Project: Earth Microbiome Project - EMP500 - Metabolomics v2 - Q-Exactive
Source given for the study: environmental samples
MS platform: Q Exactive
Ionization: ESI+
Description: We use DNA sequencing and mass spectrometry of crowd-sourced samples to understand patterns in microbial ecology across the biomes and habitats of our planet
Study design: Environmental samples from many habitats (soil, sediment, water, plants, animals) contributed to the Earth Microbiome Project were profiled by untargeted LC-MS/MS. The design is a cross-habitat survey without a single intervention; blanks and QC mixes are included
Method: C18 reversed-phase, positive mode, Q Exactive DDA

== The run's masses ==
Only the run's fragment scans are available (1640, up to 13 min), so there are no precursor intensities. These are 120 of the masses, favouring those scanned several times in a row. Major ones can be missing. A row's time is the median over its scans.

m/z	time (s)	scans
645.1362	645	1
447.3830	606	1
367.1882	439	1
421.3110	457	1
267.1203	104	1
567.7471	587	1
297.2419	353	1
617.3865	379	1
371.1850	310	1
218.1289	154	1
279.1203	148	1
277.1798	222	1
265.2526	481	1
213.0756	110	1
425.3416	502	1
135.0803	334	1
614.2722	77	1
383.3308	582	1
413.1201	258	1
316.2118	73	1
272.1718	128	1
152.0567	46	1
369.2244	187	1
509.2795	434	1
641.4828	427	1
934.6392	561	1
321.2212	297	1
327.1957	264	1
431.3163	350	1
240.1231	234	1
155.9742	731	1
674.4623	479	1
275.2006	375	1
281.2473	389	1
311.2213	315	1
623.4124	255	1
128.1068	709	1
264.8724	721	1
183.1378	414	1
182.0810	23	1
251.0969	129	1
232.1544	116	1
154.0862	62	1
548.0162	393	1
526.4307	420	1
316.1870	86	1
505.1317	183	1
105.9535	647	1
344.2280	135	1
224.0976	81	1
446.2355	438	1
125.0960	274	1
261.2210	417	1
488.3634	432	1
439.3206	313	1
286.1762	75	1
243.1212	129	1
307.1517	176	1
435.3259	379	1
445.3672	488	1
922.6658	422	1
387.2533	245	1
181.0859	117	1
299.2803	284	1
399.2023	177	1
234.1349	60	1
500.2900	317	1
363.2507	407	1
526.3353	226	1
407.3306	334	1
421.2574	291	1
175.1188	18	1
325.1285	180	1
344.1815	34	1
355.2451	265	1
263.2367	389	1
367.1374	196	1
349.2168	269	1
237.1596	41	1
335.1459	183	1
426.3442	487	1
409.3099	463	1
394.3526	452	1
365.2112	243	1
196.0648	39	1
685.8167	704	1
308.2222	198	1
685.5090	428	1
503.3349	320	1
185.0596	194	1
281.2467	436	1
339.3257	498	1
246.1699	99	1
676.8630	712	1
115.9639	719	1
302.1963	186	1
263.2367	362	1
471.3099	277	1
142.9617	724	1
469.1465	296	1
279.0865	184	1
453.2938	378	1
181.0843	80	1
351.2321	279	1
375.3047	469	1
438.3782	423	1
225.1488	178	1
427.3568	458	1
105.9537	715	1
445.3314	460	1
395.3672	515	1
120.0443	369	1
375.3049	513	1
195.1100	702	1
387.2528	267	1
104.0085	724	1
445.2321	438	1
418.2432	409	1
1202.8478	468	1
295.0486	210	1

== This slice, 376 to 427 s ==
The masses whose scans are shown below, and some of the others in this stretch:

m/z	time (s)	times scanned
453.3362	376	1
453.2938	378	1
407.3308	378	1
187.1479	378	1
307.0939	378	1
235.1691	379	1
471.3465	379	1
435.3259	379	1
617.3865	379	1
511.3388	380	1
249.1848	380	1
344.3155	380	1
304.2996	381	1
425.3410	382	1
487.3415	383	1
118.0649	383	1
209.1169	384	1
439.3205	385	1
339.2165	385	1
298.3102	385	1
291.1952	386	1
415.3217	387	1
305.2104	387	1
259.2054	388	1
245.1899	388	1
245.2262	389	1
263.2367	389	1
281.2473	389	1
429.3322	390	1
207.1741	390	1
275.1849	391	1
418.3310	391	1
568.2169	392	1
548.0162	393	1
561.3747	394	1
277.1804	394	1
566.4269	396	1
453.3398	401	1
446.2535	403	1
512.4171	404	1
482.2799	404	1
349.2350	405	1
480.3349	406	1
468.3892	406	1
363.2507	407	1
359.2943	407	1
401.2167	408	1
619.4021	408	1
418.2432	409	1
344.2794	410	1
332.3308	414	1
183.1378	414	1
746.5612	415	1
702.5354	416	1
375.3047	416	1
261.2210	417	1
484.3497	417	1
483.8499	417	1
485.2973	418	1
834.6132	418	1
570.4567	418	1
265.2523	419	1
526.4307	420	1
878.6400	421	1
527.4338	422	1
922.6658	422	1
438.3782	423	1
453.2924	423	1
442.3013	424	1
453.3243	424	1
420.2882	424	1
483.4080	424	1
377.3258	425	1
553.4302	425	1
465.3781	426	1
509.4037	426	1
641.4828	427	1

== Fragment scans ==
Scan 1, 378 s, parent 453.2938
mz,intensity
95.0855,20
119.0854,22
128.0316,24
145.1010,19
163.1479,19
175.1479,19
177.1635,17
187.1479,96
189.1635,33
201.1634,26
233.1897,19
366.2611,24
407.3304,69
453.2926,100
Ion C22H42N2NaO6+, likely [M+Na]+ of C22H42N2O6; structure open. This ion alone may not settle the call.
Fragment ions: 453.2926 = C22H42N2NaO6+ precursor; 366.2611 = C19H37NNaO4+ loss of C3H5NO2; 233.1897 = C16H25O+; 201.1634 = C15H21+; 189.1635 = C14H21+; 187.1479 = C14H19+; 177.1635 = C13H21+; 175.1479 = C13H19+; 163.1479 = C12H19+; 145.1010 = C11H13+; 128.0316 = C3H7NNaO3+; 119.0854 = C9H11+; 95.0855 = C7H11+

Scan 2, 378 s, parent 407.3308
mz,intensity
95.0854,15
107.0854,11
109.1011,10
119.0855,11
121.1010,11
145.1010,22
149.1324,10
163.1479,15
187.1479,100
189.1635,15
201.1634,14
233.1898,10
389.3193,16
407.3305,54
The ion is C29H43O+. Class: Prenol lipids.
Fragment ions: 407.3305 = C29H43O+ precursor; 389.3193 = C29H41+ loss of H2O; 233.1898 = C16H25O+; 201.1634 = C15H21+; 189.1635 = C14H21+; 187.1479 = C14H19+; 163.1479 = C12H19+; 149.1324 = C11H17+; 145.1010 = C11H13+; 119.0855 = C9H11+; 109.1011 = C8H13+; 107.0854 = C8H11+; 95.0854 = C7H11+

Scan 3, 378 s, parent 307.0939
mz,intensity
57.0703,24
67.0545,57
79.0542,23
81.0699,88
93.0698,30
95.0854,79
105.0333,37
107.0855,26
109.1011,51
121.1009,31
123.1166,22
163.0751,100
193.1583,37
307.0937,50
Ion C17H16NaO4+, likely [M+Na]+ of C17H16O4; structure open.
Ranked candidates for C17H16O4 [M+Na]+: CC(COC(=O)c1ccccc1)OC(=O)c1ccccc1 0.09; (7-methyl-3,4-dihydro-2H-1,5-benzodioxepin-3-yl) benzoate, Cc1ccc2c(c1)OCC(OC(=O)c1ccccc1)CO2 0.06; something else 0.85
Fragment ions: 307.0937 = C17H16NaO4+ precursor; 163.0751 = C10H11O2+; 107.0855 = C8H11+; 105.0333 = C7H5O+; 95.0854 = C7H11+; 93.0698 = C7H9+; 81.0699 = C6H9+; 79.0542 = C6H7+; 67.0545 = C5H7+; 57.0703 = C4H9+

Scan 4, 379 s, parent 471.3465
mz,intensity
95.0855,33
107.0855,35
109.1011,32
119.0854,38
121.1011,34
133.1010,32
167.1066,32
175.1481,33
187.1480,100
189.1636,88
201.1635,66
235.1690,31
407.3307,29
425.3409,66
The ion is C30H47O4+. Class: Prenol lipids.
Fragment ions: 425.3409 = C29H45O2+ loss of CH2O2; 407.3307 = C29H43O+ loss of CH2O2 + H2O; 235.1690 = C15H23O2+; 201.1635 = C15H21+; 189.1636 = C14H21+; 187.1480 = C14H19+; 175.1481 = C13H19+; 167.1066 = C10H15O2+; 133.1010 = C10H13+; 119.0854 = C9H11+; 109.1011 = C8H13+; 107.0855 = C8H11+; 95.0855 = C7H11+

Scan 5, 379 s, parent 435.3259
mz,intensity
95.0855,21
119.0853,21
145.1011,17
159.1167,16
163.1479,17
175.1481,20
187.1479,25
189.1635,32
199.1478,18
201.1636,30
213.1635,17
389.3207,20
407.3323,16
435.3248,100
The ion is C30H43O2+. Class: Prenol lipids.
Fragment ions: 435.3248 = C30H43O2+ precursor; 389.3207 = C29H41+ loss of CH2O2; 213.1635 = C16H21+; 201.1636 = C15H21+; 199.1478 = C15H19+; 189.1635 = C14H21+; 187.1479 = C14H19+; 175.1481 = C13H19+; 163.1479 = C12H19+; 159.1167 = C12H15+; 145.1011 = C11H13+; 119.0853 = C9H11+; 95.0855 = C7H11+

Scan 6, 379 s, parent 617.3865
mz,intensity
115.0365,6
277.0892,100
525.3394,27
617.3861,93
Best ion formula, uncertain: C30H58NaO11+.
Fragment ions: 617.3861 = C30H58NaO11+ precursor; 525.3394 = C27H50NaO8+ loss of C3H8O3; 277.0892 = C9H18NaO8+; 115.0365 = C3H8NaO3+

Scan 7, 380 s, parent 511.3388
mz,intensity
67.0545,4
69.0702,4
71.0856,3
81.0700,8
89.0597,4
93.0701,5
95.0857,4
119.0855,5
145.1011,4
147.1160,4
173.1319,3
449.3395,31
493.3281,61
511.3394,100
Best ion formula, uncertain: C30H48NaO5+.
Fragment ions: 511.3394 = C30H48NaO5+ precursor; 493.3281 = C30H46NaO4+ loss of H2O; 449.3395 = C29H46NaO2+ loss of CH2O3; 173.1319 = C13H17+; 147.1160 = C11H15+; 145.1011 = C11H13+; 119.0855 = C9H11+; 95.0857 = C7H11+; 93.0701 = C7H9+; 81.0700 = C6H9+; 71.0856 = C5H11+; 69.0702 = C5H9+; 67.0545 = C5H7+

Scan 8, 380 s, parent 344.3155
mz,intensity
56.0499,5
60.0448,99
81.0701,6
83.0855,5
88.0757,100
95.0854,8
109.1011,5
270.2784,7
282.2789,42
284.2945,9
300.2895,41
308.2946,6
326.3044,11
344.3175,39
The ion is C20H42NO3+.
Ranked candidates for C20H41NO3 [M+H]+: 4-(hydroxymethyl)-2-methyl-6-tetradecyl-1,3-oxazinan-5-ol, CCCCCCCCCCCCCCC1OC(C)NC(CO)C1O 0.39; something else 0.61
Fragment ions: 344.3175 = C20H42NO3+ precursor; 326.3044 = C20H40NO2+ loss of H2O; 308.2946 = C20H38NO+ loss of 2 H2O; 300.2895 = C18H38NO2+ loss of C2H4O; 284.2945 = C18H38NO+ loss of C2H4O2; 282.2789 = C18H36NO+ loss of C2H6O2; 270.2784 = C17H36NO+ loss of C3H6O2; 109.1011 = C8H13+; 95.0854 = C7H11+; 88.0757 = C4H10NO+; 83.0855 = C6H11+; 81.0701 = C6H9+; 60.0448 = C2H6NO+; 56.0499 = C3H6N+

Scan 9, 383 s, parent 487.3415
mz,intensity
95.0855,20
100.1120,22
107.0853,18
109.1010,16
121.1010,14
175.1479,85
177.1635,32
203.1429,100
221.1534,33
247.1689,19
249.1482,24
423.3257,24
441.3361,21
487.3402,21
Ion C30H47O5+, likely [M+H]+ of C30H46O5; structure open.
Fragment ions: 487.3402 = C30H47O5+ precursor; 441.3361 = C29H45O3+ loss of CH2O2; 423.3257 = C29H43O2+ loss of CH2O2 + H2O; 249.1482 = C15H21O3+; 247.1689 = C16H23O2+; 221.1534 = C14H21O2+; 203.1429 = C14H19O+; 177.1635 = C13H21+; 175.1479 = C13H19+; 109.1010 = C8H13+; 107.0853 = C8H11+; 95.0855 = C7H11+

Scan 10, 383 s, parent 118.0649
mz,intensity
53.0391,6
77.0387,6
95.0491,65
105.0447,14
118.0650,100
Best ion formula, uncertain: C8H8N+.

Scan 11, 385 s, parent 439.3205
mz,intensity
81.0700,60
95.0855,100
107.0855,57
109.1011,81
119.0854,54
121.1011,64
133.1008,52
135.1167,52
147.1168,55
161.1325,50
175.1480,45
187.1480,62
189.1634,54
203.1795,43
Level 3: related to the [M+H-H2O]+ ion of enoxolone, CC1(C(=O)O)CCC2(C)CCC3(C)C(=CC(=O)C4C5(C)CCC(O)C(C)(C)C5CCC43C)C2C1, with -CH2 (-14.0157 Da). That gives C29H43O3+. The formula is firmer than the structure.
Fragment ions: 189.1634 = C14H21+; 187.1480 = C14H19+; 175.1480 = C13H19+; 161.1325 = C12H17+; 147.1168 = C11H15+; 135.1167 = C10H15+; 133.1008 = C10H13+; 119.0854 = C9H11+; 109.1011 = C8H13+; 107.0855 = C8H11+; 95.0855 = C7H11+; 81.0700 = C6H9+

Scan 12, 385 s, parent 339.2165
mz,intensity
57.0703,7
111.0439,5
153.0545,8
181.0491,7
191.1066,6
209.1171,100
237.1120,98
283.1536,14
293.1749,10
Ion C19H31O5+, likely [M+H]+ of C19H30O5; structure open. Class: Carboxylic acids and derivatives.
Fragment ions: 293.1749 = C17H25O4+ loss of C2H6O; 283.1536 = C15H23O5+ loss of C4H8; 237.1120 = C13H17O4+; 209.1171 = C12H17O3+; 191.1066 = C12H15O2+; 181.0491 = C9H9O4+; 153.0545 = C8H9O3+; 111.0439 = C6H7O2+; 57.0703 = C4H9+

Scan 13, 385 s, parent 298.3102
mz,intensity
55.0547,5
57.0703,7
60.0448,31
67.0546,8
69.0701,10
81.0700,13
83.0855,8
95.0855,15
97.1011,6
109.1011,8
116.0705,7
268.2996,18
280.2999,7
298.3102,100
The ion is C19H40NO+.
Fragment ions: 298.3102 = C19H40NO+ precursor; 280.2999 = C19H38N+ loss of H2O; 268.2996 = C18H38N+ loss of CH2O; 109.1011 = C8H13+; 97.1011 = C7H13+; 95.0855 = C7H11+; 83.0855 = C6H11+; 81.0700 = C6H9+; 69.0701 = C5H9+; 67.0546 = C5H7+; 60.0448 = C2H6NO+; 57.0703 = C4H9+; 55.0547 = C4H7+

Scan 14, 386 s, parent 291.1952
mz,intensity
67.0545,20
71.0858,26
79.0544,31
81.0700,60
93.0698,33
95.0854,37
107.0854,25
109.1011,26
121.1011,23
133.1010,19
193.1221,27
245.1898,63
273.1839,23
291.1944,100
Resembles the [M+H-H2O]+ spectrum of FA 18:3;O (m/z 277.2162); the precursor differs by +O -H2. Ion formula C18H27O3+. Likely change: CH2 oxidized to a carbonyl. The link is tentative.
Fragment ions: 291.1944 = C18H27O3+ precursor; 245.1898 = C17H25O+ loss of CH2O2; 193.1221 = C12H17O2+ loss of C6H10O; 133.1010 = C10H13+; 109.1011 = C8H13+; 107.0854 = C8H11+; 95.0854 = C7H11+; 93.0698 = C7H9+; 81.0700 = C6H9+; 79.0544 = C6H7+; 71.0858 = C5H11+; 67.0545 = C5H7+

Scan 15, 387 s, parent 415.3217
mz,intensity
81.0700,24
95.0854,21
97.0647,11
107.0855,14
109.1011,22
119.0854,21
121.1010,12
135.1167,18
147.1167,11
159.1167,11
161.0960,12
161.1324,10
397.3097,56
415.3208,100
Level 3: related to the [M+H-H2O]+ ion of cholestan-6-oxo-3,5-diol (LMST01010126), CC(C)CCCC(C)C1CCC2C3CC(=O)C4(O)CC(O)CCC4(C)C3CCC12C, with +O -H2 (+13.9793 Da). That gives C27H43O3+. Reads as CH2 oxidized to a carbonyl. The formula is firmer than the structure.
Fragment ions: 415.3208 = C27H43O3+ precursor; 397.3097 = C27H41O2+ loss of H2O; 161.1324 = C12H17+; 161.0960 = C11H13O+; 159.1167 = C12H15+; 147.1167 = C11H15+; 135.1167 = C10H15+; 119.0854 = C9H11+; 109.1011 = C8H13+; 107.0855 = C8H11+; 97.0647 = C6H9O+; 95.0854 = C7H11+; 81.0700 = C6H9+

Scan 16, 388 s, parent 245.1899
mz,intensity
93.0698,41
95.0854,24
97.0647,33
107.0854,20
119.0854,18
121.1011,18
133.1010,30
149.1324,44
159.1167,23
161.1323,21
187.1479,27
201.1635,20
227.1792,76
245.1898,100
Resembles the [M+H-H2O]+ spectrum of FA 18:3 (m/z 261.2213); the precursor differs by -CH4. That gives C17H25O+. The link is tentative.
Fragment ions: 245.1898 = C17H25O+ precursor; 227.1792 = C17H23+ loss of H2O; 201.1635 = C15H21+ loss of C2H4O; 187.1479 = C14H19+ loss of C3H6O; 161.1323 = C12H17+ loss of C5H8O; 159.1167 = C12H15+ loss of C5H10O; 149.1324 = C11H17+ loss of C6H8O; 133.1010 = C10H13+; 119.0854 = C9H11+; 107.0854 = C8H11+; 97.0647 = C6H9O+; 95.0854 = C7H11+; 93.0698 = C7H9+

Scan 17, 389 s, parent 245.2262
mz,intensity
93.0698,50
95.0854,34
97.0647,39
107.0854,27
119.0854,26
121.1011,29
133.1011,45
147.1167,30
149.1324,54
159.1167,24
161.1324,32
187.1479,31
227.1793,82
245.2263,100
The ion is C18H29+.
Fragment ions: 245.2263 = C18H29+ precursor; 187.1479 = C14H19+ loss of C4H10; 161.1324 = C12H17+ loss of C6H12; 159.1167 = C12H15+ loss of C6H14; 149.1324 = C11H17+ loss of C7H12; 147.1167 = C11H15+ loss of C7H14; 133.1011 = C10H13+; 119.0854 = C9H11+; 107.0854 = C8H11+; 95.0854 = C7H11+; 93.0698 = C7H9+

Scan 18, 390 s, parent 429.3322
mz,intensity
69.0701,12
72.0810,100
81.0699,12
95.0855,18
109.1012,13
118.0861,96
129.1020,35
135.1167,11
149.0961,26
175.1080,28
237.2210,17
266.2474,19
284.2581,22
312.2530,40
Best ion formula, uncertain: C23H45N2O5+.
Fragment ions: 312.2530 = C18H34NO3+; 284.2581 = C17H34NO2+; 266.2474 = C17H32NO+; 237.2210 = C16H29O+; 175.1080 = C7H15N2O3+; 149.0961 = C10H13O+; 135.1167 = C10H15+; 129.1020 = C6H13N2O+; 118.0861 = C5H12NO2+; 109.1012 = C8H13+; 95.0855 = C7H11+; 81.0699 = C6H9+; 72.0810 = C4H10N+; 69.0701 = C5H9+

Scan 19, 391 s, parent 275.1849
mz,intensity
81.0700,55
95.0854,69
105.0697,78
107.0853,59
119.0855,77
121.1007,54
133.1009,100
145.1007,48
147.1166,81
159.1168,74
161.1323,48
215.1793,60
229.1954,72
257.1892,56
Ion C14H27O5+, likely [M+H]+ of C14H26O5; structure open.
Fragment ions: 161.1323 = C12H17+; 159.1168 = C12H15+; 147.1166 = C11H15+; 145.1007 = C11H13+; 133.1009 = C10H13+; 119.0855 = C9H11+; 107.0853 = C8H11+; 105.0697 = C8H9+; 95.0854 = C7H11+; 81.0700 = C6H9+

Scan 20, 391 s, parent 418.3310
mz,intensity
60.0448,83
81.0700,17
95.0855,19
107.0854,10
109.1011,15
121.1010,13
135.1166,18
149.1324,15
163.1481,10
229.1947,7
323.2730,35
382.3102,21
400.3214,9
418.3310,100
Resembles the [M+H]+ spectrum of Lithocholyl Ethanolamine (CC(CCC(=O)NCCO)C1CCC2C3CCC4CC(O)CCC4(C)C3CCC12C, m/z 420.3472); the precursor differs by -H2. Likely C26H43NO3, observed as [M+H]+. Suggests two fewer hydrogens (one more ring or double bond). Treat the relationship as a lead only.
Fragment ions: 418.3310 = C26H44NO3+ precursor; 400.3214 = C26H42NO2+ loss of H2O; 323.2730 = C24H35+; 229.1947 = C17H25+; 163.1481 = C12H19+; 149.1324 = C11H17+; 135.1166 = C10H15+; 109.1011 = C8H13+; 107.0854 = C8H11+; 95.0855 = C7H11+; 81.0700 = C6H9+; 60.0448 = C2H6NO+

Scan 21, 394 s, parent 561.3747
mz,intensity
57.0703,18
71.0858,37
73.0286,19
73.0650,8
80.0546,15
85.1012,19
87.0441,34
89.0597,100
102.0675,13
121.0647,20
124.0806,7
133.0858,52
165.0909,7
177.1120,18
Small ions: 165.0909 C10H13O2+, 133.0858 C6H13O3+, 121.0647 C8H9O+, 89.0597 C4H9O2+, 87.0441 C4H7O2+, 85.1012 C6H13+, 73.0650 C4H9O+, 73.0286 C3H5O2+, 71.0858 C5H11+, 57.0703 C4H9+. Possible markers: 133.0858 (polyethylene glycol unit), 89.0597 (polyethylene glycol unit). Tentative formulas, best first: C28H53N2O9+ 0.42.

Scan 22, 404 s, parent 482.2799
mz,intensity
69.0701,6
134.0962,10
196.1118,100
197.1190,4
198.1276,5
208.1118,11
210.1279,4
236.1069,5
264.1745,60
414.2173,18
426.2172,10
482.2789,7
Ion C31H36N3O2+, likely [M+H]+ of C31H35N3O2; structure open.
Fragment ions: 482.2789 = C31H36N3O2+ precursor; 426.2172 = C27H28N3O2+ loss of C4H8; 414.2173 = C26H28N3O2+ loss of C5H8; 264.1745 = C19H22N+; 236.1069 = C16H14NO+; 210.1279 = C15H16N+; 208.1118 = C15H14N+; 198.1276 = C14H16N+; 196.1118 = C14H14N+; 134.0962 = C9H12N+; 69.0701 = C5H9+

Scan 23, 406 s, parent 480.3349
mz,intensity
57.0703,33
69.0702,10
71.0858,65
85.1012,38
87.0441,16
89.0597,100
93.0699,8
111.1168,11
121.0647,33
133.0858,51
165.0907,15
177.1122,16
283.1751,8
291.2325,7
Tentative formulas, best first: C24H50NO6S+ 0.53. If C24H50NO6S+: fragments: 165.0907 C10H13O2+, 121.0647 C8H9O+, 111.1168 C8H15+, 93.0699 C7H9+, 87.0441 C4H7O2+, 85.1012 C6H13+, 71.0858 C5H11+, 69.0702 C5H9+, 57.0703 C4H9+.

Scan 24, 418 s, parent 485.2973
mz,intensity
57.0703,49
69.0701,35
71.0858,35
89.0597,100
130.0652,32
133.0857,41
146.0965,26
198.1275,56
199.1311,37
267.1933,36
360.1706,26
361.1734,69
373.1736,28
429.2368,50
Small ions: 146.0965 C10H12N+, 133.0857 C6H13O3+, 130.0652 C9H8N+, 89.0597 C4H9O2+, 71.0858 C5H11+, 69.0701 C5H9+, 57.0703 C4H9+. Possible markers: 133.0857 (polyethylene glycol unit), 130.0652 (indole methylene), 89.0597 (polyethylene glycol unit).

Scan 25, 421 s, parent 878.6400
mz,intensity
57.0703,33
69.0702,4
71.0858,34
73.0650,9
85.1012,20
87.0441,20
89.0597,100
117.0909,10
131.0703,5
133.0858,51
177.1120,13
[M+NH4]+ of C43H88O16; a weak lead is CCCCCCCCCCCCCOCCOCCOCCOCCOCCOCCOCCOCCOCCOCCOCCOCCOCCOCCOCCO or something close to it. Class: Organooxygen compounds.
Ranked candidates for C43H88O16 [M+NH4]+: CCCCCCCCCCCCCOCCOCCOCCOCCOCCOCCOCCOCCOCCOCCOCCOCCOCCOCCOCCO 0.28; CC(C)CCCCCCCCCCOCCOCCOCCOCCOCCOCCOCCOCCOCCOCCOCCOCCOCCOCCOCCO 0.07; something else 0.65
Fragment ions: 177.1120 = C8H17O4+; 133.0858 = C6H13O3+; 131.0703 = C6H11O3+; 117.0909 = C6H13O2+; 89.0597 = C4H9O2+; 87.0441 = C4H7O2+; 85.1012 = C6H13+; 73.0650 = C4H9O+; 71.0858 = C5H11+; 69.0702 = C5H9+; 57.0703 = C4H9+

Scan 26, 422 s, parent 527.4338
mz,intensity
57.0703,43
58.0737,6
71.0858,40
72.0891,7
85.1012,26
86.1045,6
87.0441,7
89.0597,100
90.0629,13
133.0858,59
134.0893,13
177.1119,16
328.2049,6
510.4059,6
Ion C27H60NO8+, likely [M+NH4]+ of C27H56O8; structure open. What was isolated is the M+1 isotope of that ion.

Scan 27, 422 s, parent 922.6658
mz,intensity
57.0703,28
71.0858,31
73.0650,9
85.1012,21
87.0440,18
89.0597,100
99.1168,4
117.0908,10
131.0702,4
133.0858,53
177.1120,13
[M+NH4]+ of C45H92O17; a weak lead is CCCCCCCCCCCCCOCCOCCOCCOCCOCCOCCOCCOCCOCCOCCOCCOCCOCCOCCOCCOCCO or something close to it.
Ranked candidates for C45H92O17 [M+NH4]+: CCCCCCCCCCCCCOCCOCCOCCOCCOCCOCCOCCOCCOCCOCCOCCOCCOCCOCCOCCOCCO 0.33; CC(C)CCCCCCCCCCOCCOCCOCCOCCOCCOCCOCCOCCOCCOCCOCCOCCOCCOCCOCCOCCO 0.09; something else 0.58
Fragment ions: 177.1120 = C8H17O4+; 133.0858 = C6H13O3+; 131.0702 = C6H11O3+; 117.0908 = C6H13O2+; 99.1168 = C7H15+; 89.0597 = C4H9O2+; 87.0440 = C4H7O2+; 85.1012 = C6H13+; 73.0650 = C4H9O+; 71.0858 = C5H11+; 57.0703 = C4H9+

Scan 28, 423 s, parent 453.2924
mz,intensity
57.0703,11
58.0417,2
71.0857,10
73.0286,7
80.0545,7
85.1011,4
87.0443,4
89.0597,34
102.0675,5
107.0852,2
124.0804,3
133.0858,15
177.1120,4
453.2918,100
Small ions: 133.0858 C6H13O3+, 107.0852 C8H11+, 89.0597 C4H9O2+, 87.0443 C4H7O2+, 85.1011 C6H13+, 73.0286 C3H5O2+, 71.0857 C5H11+, 57.0703 C4H9+. Possible markers: 133.0858 (polyethylene glycol unit), 89.0597 (polyethylene glycol unit).

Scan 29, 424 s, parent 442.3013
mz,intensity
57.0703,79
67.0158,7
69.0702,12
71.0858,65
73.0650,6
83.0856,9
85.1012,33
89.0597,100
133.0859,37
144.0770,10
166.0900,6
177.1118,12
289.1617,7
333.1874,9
Tentative formulas, best first: C20H44NO9+ 0.64. If right, neutral C20H40O9, [M+NH4]+. If C20H44NO9+: assigned ions: 177.1118 C8H17O4+, 133.0859 C6H13O3+, 89.0597 C4H9O2+, 85.1012 C6H13+, 83.0856 C6H11+, 73.0650 C4H9O+, 71.0858 C5H11+, 69.0702 C5H9+, 57.0703 C4H9+.

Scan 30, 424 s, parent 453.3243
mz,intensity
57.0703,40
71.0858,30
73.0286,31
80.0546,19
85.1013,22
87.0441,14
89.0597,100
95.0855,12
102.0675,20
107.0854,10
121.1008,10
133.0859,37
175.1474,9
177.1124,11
Small ions: 133.0859 C6H13O3+, 107.0854 C8H11+, 95.0855 C7H11+, 89.0597 C4H9O2+, 87.0441 C4H7O2+, 85.1013 C6H13+, 73.0286 C3H5O2+, 71.0858 C5H11+, 57.0703 C4H9+. Possible markers: 133.0859 (polyethylene glycol unit), 89.0597 (polyethylene glycol unit). Tentative formulas, best first: C23H49O6S+ 0.12.

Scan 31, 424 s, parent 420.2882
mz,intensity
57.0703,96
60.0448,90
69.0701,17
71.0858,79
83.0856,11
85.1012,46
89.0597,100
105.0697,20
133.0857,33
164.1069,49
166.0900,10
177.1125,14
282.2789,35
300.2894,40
Small ions: 164.1069 C10H14NO+, 133.0857 C6H13O3+, 105.0697 C8H9+, 89.0597 C4H9O2+, 85.1012 C6H13+, 83.0856 C6H11+, 71.0858 C5H11+, 69.0701 C5H9+, 60.0448 C2H6NO+, 57.0703 C4H9+. Possible markers: 133.0857 (polyethylene glycol unit), 89.0597 (polyethylene glycol unit). Tentative formulas, best first: C20H42N3O4S+ 0.18.

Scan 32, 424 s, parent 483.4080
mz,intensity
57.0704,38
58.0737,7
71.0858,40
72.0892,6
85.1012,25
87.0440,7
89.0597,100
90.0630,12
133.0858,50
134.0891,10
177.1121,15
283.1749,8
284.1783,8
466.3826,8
Ion C25H56NO7+, likely [M+NH4]+ of C25H52O7; structure open. Class: Organooxygen compounds. What was isolated is the M+1 isotope of that ion.

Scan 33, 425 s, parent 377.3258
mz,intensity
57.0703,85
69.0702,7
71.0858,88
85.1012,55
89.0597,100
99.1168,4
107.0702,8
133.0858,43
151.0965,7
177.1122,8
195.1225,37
[M+H]+ of C21H44O5; a weak lead is 2-[2-[2-(2-tridecoxyethoxy)ethoxy]ethoxy]ethanol, CCCCCCCCCCCCCOCCOCCOCCOCCO or something close to it. Class: Organooxygen compounds.
Fragment ions: 195.1225 = C8H19O5+; 151.0965 = C6H15O4+; 107.0702 = C4H11O3+; 99.1168 = C7H15+; 85.1012 = C6H13+; 71.0858 = C5H11+; 69.0702 = C5H9+; 57.0703 = C4H9+

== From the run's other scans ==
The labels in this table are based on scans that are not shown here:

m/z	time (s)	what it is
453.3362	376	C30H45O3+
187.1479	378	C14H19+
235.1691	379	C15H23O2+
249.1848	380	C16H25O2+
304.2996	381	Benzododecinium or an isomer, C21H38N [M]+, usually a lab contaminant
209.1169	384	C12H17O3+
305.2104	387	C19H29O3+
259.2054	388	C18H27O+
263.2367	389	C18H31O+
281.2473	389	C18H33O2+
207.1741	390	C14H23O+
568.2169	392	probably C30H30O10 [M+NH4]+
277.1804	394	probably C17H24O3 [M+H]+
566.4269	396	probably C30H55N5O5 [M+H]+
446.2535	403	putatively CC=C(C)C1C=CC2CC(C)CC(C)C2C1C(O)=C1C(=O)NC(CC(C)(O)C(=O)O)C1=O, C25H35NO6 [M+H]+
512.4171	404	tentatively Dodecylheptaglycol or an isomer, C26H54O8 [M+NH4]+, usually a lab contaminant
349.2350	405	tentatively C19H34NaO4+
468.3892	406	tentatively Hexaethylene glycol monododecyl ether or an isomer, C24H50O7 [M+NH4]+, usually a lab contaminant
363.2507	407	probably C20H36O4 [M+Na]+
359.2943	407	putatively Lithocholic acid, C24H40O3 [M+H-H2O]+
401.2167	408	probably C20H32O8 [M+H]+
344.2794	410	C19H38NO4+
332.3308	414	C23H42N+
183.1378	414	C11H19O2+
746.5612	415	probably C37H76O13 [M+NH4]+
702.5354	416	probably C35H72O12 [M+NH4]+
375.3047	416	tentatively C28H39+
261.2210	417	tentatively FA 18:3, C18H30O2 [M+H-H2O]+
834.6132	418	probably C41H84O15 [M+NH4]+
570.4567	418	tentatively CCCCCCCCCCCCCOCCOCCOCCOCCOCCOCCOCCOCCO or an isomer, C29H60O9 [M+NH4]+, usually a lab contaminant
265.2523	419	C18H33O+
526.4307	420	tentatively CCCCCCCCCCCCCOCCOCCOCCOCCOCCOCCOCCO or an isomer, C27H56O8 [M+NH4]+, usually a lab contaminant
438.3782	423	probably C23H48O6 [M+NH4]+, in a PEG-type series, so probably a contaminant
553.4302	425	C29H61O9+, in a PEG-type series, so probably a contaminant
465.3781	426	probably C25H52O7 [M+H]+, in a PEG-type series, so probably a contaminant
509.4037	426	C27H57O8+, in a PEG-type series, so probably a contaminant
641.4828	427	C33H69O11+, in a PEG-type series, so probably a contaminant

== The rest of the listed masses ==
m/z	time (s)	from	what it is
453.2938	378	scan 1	probably C22H42N2O6 [M+Na]+
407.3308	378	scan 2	C29H43O+
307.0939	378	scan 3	probably C17H16O4 [M+Na]+
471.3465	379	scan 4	C30H47O4+
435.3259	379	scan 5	C30H43O2+
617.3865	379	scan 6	tentatively C30H58NaO11+
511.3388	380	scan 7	tentatively C30H48NaO5+
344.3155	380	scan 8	C20H42NO3+
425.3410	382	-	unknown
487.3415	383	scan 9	probably C30H46O5 [M+H]+
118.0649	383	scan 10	tentatively C8H8N+
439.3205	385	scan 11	C29H43O3+
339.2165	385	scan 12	probably C19H30O5 [M+H]+
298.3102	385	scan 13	C19H40NO+
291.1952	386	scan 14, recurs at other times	C18H27O3+ (perhaps background, or a peak's tail)
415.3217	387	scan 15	C27H43O3+
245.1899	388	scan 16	C17H25O+
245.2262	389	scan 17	C18H29+
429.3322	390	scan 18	tentatively C23H45N2O5+
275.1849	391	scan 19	probably C14H26O5 [M+H]+
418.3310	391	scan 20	probably C26H43NO3 [M+H]+
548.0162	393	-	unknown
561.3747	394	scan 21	unknown
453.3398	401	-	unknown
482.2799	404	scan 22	probably C31H35N3O2 [M+H]+
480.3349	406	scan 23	unknown
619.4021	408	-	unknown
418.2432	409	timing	probably [M+NH4]+ of the molecule that gives 401.2167 (C20H32O8)
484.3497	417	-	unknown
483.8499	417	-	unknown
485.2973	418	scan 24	unknown
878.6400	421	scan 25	tentatively CCCCCCCCCCCCCOCCOCCOCCOCCOCCOCCOCCOCCOCCOCCOCCOCCOCCOCCOCCO or an isomer, C43H88O16 [M+NH4]+, usually a lab contaminant
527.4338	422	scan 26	perhaps an isotope peak of C27H60NO8+
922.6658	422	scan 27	tentatively CCCCCCCCCCCCCOCCOCCOCCOCCOCCOCCOCCOCCOCCOCCOCCOCCOCCOCCOCCOCCO or an isomer, C45H92O17 [M+NH4]+, usually a lab contaminant
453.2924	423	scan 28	unknown
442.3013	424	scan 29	unknown
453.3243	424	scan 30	unknown
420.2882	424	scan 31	unknown
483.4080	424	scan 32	perhaps an isotope peak of C25H56NO7+
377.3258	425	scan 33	tentatively 2-[2-[2-(2-tridecoxyethoxy)ethoxy]ethoxy]ethanol or an isomer, C21H44O5 [M+H]+, usually a lab contaminant

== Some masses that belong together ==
- At 408 s, 2 masses probably come from one molecule, C20H32O8: 401.2167 [M+H]+ and 418.2432 [M+NH4]+.